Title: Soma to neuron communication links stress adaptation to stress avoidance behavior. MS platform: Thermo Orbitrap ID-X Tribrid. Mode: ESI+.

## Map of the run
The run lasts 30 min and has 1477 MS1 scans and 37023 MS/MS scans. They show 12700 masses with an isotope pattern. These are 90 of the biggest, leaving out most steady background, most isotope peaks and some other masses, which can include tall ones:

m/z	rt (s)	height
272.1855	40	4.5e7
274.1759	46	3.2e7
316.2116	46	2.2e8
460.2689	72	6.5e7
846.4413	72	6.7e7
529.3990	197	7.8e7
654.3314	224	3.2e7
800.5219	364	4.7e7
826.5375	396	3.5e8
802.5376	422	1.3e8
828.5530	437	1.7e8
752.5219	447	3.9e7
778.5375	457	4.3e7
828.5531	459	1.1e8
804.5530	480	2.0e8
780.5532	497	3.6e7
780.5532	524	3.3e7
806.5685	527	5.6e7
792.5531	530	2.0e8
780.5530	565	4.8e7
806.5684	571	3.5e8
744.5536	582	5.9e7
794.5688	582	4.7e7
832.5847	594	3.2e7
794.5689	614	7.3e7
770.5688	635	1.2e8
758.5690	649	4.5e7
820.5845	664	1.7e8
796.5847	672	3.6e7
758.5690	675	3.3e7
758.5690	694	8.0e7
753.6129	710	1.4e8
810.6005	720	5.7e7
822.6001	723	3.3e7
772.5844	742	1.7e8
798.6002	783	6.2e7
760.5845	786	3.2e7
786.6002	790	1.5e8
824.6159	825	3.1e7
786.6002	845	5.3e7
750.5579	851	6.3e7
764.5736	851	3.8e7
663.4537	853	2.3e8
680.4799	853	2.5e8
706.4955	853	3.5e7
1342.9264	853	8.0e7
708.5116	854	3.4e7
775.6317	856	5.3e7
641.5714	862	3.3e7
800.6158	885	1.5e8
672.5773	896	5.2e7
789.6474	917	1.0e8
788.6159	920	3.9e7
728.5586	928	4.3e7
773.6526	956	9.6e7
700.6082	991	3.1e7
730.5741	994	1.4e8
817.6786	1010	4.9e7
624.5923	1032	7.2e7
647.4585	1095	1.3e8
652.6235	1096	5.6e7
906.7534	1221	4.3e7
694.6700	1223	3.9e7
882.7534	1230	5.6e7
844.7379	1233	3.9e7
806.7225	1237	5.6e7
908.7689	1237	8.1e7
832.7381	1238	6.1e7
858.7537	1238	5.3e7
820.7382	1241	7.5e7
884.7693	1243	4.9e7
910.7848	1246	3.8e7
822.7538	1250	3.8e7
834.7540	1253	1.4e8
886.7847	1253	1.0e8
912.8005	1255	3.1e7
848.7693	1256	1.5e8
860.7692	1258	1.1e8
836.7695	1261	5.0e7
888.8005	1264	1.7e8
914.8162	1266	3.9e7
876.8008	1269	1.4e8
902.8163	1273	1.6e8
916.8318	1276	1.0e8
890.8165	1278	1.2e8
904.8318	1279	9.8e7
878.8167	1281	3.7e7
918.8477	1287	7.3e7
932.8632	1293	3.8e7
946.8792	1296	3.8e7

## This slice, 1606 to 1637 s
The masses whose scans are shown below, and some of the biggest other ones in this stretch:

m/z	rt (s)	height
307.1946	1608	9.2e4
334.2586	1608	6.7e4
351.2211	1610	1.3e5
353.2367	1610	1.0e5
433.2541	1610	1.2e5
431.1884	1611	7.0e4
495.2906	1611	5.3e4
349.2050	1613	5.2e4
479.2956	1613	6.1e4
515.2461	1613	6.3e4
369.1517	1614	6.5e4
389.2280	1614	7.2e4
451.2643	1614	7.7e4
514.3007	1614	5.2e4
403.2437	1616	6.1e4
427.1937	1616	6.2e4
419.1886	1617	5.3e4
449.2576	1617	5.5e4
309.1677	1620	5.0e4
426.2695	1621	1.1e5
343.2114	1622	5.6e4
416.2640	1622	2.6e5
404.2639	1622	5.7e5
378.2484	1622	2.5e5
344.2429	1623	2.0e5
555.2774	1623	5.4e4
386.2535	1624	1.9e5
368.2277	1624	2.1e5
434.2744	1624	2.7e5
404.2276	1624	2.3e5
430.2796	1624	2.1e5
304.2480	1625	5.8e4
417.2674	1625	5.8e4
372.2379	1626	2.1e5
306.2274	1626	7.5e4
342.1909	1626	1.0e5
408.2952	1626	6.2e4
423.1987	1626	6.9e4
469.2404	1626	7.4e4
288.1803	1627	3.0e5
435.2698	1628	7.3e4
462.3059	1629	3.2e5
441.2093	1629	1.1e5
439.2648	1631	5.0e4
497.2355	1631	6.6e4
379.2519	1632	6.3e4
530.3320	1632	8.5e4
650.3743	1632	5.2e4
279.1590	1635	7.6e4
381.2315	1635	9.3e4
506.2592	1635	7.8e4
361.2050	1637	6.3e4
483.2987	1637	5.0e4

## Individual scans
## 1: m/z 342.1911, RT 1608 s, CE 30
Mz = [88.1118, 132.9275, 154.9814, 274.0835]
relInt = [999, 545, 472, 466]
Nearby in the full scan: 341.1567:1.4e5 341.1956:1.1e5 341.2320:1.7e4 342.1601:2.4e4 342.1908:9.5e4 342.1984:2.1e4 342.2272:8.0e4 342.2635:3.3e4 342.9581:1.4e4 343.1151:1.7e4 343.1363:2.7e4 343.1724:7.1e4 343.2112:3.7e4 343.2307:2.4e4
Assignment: Tentative composition C17H28NO6+. Another ion of the same compound would help confirm this. Much of the strong signal is not assigned to this ion. The spectrum may be mixed.

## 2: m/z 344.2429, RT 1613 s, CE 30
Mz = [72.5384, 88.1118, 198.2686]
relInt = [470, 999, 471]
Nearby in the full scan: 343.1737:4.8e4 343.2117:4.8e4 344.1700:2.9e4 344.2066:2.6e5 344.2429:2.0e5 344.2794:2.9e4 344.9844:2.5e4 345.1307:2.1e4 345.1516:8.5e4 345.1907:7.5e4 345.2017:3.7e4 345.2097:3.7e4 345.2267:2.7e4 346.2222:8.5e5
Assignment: Tentative composition C18H34NO5+. A better scan would help confirm this. (p = 0.83) The spectrum may be mixed.
Assigned peaks:
- 88.1118 = C5H14N+

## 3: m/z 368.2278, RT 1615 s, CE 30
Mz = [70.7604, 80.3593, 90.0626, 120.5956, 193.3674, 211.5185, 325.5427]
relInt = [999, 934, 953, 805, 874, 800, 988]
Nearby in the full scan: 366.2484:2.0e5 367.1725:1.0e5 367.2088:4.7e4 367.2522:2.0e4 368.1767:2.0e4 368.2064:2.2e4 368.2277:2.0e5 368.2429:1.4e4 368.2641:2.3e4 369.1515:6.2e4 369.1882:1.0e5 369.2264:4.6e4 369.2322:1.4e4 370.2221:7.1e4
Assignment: Tentative composition C16H34NO8+. Another ion of the same compound would help confirm this. Much of the strong signal is not assigned to this ion.

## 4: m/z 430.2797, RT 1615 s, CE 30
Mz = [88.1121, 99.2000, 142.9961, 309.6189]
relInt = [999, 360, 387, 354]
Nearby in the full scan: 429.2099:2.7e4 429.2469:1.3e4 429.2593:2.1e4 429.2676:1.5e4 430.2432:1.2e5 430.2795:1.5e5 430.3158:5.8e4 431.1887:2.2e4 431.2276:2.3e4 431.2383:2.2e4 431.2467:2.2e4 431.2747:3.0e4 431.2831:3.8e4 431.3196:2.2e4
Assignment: Tentative composition C22H40NO7+. Another ion of the same compound would help confirm this. The spectrum may be mixed.

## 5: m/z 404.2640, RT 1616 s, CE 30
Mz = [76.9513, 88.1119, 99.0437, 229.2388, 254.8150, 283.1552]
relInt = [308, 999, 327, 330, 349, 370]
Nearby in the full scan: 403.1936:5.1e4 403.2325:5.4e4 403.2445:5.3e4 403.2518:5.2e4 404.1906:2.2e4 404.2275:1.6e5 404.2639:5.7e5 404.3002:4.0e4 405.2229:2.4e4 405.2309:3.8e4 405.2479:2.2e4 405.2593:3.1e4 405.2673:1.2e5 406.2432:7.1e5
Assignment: Tentative composition C20H38NO7+. A better scan would help confirm this. (p = 0.78).
Assigned peaks:
- 88.1119 = C5H14N+
- 99.0437 = C5H7O2+

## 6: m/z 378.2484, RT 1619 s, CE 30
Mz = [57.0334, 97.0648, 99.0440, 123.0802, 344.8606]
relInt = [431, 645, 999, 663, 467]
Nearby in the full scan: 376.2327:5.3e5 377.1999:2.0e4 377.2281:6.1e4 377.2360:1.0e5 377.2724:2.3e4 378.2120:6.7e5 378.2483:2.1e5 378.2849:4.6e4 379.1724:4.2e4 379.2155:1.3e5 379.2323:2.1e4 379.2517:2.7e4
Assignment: Tentative composition C18H36NO7+. (p = 0.68) The spectrum may be mixed.
Assigned peaks:
- 57.0334 = C3H5O+
- 97.0648 = C6H9O+
- 99.0440 = C5H7O2+
- 123.0802 = C8H11O+

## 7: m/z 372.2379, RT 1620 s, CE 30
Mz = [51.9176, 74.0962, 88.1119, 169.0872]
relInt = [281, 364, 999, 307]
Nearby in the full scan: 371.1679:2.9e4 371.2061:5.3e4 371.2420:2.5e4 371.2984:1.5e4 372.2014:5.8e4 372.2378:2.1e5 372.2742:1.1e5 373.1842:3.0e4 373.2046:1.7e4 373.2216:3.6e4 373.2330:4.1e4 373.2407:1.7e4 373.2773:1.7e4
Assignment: Tentative composition C19H34NO6+. Another ion of the same compound would help confirm this. (p = 0.77).
Assigned peaks:
- 74.0962 = C4H12N+
- 88.1119 = C5H14N+

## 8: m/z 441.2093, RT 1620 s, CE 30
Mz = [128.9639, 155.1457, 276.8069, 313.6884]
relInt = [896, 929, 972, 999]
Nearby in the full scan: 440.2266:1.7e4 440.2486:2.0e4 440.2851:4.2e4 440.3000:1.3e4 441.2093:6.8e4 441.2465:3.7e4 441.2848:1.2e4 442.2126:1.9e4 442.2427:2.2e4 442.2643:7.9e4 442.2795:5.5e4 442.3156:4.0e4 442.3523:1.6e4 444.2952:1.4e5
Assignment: Tentative composition C20H34NaO9+. Another ion of the same compound would help confirm this. Much of the strong signal is not assigned to this ion.

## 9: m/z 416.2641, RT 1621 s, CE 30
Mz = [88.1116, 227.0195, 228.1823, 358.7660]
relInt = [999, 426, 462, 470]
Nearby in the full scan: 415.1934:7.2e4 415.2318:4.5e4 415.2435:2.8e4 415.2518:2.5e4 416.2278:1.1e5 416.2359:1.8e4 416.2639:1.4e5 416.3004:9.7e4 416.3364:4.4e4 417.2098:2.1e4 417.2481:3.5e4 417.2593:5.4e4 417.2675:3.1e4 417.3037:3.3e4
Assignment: Tentative composition C21H38NO7+. A better scan would help confirm this. The spectrum may be mixed.

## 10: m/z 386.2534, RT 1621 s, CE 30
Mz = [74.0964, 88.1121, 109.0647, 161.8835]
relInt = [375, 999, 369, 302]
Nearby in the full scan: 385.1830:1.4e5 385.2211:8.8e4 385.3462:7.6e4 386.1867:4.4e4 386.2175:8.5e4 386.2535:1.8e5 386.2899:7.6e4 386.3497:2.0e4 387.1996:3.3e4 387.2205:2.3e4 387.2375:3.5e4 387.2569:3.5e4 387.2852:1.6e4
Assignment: Tentative composition C20H36NO6+. A better scan would help confirm this. (p = 0.88) The spectrum may be mixed.
Assigned peaks:
- 74.0964 = C4H12N+
- 88.1121 = C5H14N+
- 109.0647 = C7H9O+

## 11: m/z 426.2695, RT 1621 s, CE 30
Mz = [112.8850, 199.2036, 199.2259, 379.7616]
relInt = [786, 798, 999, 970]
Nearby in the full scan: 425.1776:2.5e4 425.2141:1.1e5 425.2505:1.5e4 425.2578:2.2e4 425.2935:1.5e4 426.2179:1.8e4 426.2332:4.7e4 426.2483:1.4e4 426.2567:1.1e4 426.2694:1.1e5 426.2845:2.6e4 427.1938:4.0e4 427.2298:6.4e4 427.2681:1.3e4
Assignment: Tentative composition C19H40NO9+. Another ion of the same compound would help confirm this. Much of the strong signal is not assigned to this ion. The spectrum may be mixed.

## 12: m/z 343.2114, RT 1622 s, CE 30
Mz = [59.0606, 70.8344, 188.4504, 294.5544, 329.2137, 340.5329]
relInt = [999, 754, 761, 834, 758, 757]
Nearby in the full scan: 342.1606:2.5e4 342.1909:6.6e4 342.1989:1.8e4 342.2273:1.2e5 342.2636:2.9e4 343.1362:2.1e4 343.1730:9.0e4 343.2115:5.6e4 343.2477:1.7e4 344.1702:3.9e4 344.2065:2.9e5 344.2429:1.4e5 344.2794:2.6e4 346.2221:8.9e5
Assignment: Tentative composition C18H31O6+. Another ion of the same compound would help confirm this. Much of the strong signal is not assigned to this ion. The spectrum may be mixed.

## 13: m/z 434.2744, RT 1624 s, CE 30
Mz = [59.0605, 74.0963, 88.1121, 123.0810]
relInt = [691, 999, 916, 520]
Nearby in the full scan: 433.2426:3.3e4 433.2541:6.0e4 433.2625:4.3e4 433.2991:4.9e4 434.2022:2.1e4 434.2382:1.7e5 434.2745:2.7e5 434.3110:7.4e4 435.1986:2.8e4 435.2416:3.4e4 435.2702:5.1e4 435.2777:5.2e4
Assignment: Tentative composition C21H40NO8+. Another ion of the same compound would help confirm this. (p = 0.69) The spectrum may be mixed.
Assigned peaks:
- 74.0963 = C4H12N+
- 88.1121 = C5H14N+
- 123.0810 = C8H11O+

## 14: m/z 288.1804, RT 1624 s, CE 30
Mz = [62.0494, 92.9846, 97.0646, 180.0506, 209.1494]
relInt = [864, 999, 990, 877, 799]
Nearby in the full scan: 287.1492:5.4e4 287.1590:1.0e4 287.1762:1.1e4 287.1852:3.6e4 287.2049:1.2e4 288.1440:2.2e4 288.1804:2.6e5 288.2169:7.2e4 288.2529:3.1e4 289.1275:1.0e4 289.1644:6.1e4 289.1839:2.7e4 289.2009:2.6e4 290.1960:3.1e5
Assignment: Tentative composition C14H26NO5+. A better scan would help confirm this. Much of the strong signal is not assigned to this ion.

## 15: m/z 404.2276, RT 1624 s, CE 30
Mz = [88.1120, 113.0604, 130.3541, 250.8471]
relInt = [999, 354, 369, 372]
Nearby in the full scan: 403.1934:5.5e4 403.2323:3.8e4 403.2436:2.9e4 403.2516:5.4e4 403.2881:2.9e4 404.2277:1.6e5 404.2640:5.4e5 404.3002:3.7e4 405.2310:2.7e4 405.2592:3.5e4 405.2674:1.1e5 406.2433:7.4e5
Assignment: Tentative composition C19H34NO8+. Another ion of the same compound would help confirm this. (p = 0.82) The spectrum may be mixed.
Assigned peaks:
- 88.1120 = C5H14N+
- 113.0604 = C6H9O2+

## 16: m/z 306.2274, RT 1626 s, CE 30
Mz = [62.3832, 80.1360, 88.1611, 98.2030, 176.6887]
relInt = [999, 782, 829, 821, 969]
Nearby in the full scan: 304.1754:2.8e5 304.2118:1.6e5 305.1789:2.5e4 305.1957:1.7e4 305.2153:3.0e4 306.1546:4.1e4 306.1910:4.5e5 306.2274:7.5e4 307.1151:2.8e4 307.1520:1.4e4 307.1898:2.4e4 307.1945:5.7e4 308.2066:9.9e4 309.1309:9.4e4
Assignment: Tentative composition C15H32NO5+. Another ion of the same compound would help confirm this. Much of the strong signal is not assigned to this ion. The spectrum may be mixed.

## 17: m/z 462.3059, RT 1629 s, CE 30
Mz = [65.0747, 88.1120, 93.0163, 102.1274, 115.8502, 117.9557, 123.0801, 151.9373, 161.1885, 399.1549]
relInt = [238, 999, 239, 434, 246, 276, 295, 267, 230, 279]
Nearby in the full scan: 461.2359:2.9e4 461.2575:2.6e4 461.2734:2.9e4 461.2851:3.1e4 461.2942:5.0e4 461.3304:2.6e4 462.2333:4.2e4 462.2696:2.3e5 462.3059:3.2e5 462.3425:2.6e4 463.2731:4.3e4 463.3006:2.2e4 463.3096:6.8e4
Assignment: Low-mass fragments fit 123.0801 C8H11O+, 102.1274 C6H16N+, 88.1120 C5H14N+. Ranked ion formulas (unconfirmed): C23H44NO8+, score 0.23. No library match. The spectrum may be mixed.

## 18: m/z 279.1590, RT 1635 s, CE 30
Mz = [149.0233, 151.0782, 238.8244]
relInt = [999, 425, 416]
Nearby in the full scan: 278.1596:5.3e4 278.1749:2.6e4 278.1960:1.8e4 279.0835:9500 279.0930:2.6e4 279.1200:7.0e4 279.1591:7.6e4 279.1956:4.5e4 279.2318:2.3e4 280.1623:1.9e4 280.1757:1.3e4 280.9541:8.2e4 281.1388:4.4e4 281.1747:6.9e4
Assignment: Tentative composition C16H23O4+. (p = 0.89) Class: Benzene and substituted derivatives. The spectrum may be mixed.
Candidates for C16H22O4 [M+H]+, with the chance of each:
- Octyl hydrogen phthalate, CCCCCCCCOC(=O)c1ccccc1C(=O)O: 0.09
- Dibutyl phthalate, CCCCOC(=O)c1ccccc1C(=O)OCCCC: 0.04
- Diisobutyl phthalate, CC(C)COC(=O)c1ccccc1C(=O)OCC(C)C: 0.04
- other: 0.83
Assigned peaks:
- 149.0233 = C8H5O3+ (C8H18O lost)

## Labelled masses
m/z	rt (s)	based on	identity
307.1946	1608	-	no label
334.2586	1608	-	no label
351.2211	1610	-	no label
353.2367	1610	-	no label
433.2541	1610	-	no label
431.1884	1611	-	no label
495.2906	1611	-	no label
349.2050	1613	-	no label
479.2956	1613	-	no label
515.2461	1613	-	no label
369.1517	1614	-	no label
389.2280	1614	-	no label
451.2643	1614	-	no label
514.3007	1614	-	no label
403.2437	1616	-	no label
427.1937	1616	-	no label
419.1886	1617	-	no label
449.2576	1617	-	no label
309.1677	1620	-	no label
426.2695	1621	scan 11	tentatively C19H40NO9+ (the spectrum may be mixed)
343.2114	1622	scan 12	tentatively C18H31O6+ (the spectrum may be mixed)
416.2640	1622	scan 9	tentatively C21H38NO7+ (the spectrum may be mixed)
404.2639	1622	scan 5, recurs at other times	tentatively C20H38NO7+ (perhaps background, or a peak's tail)
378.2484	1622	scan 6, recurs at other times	tentatively C18H36NO7+ (the spectrum may be mixed) (perhaps background, or a peak's tail)
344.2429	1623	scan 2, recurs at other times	tentatively C18H34NO5+ (the spectrum may be mixed) (perhaps background, or a peak's tail)
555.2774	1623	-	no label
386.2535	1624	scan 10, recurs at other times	tentatively C20H36NO6+ (the spectrum may be mixed) (perhaps background, or a peak's tail)
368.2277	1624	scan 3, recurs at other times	tentatively C16H34NO8+ (the spectrum may be mixed) (perhaps background, or a peak's tail)
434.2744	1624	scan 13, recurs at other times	tentatively C21H40NO8+ (the spectrum may be mixed) (perhaps background, or a peak's tail)
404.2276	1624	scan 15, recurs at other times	tentatively C19H34NO8+ (the spectrum may be mixed) (perhaps background, or a peak's tail)
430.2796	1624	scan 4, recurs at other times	tentatively C22H40NO7+ (the spectrum may be mixed) (perhaps background, or a peak's tail)
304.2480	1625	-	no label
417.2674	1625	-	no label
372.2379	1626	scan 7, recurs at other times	tentatively C19H34NO6+ (perhaps background, or a peak's tail)
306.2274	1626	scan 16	tentatively C15H32NO5+ (the spectrum may be mixed)
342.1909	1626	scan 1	tentatively C17H28NO6+ (the spectrum may be mixed)
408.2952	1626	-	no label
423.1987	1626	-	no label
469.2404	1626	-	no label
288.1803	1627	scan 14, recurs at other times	tentatively C14H26NO5+ (the spectrum may be mixed) (perhaps background, or a peak's tail)
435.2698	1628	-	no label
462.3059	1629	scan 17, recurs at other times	no label (perhaps background, or a peak's tail)
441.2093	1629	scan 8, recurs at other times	tentatively C20H34NaO9+ (the spectrum may be mixed) (perhaps background, or a peak's tail)
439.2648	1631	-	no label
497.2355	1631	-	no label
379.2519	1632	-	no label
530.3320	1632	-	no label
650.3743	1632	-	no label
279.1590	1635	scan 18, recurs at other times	tentatively C16H23O4+ (the spectrum may be mixed) (perhaps background, or a peak's tail)
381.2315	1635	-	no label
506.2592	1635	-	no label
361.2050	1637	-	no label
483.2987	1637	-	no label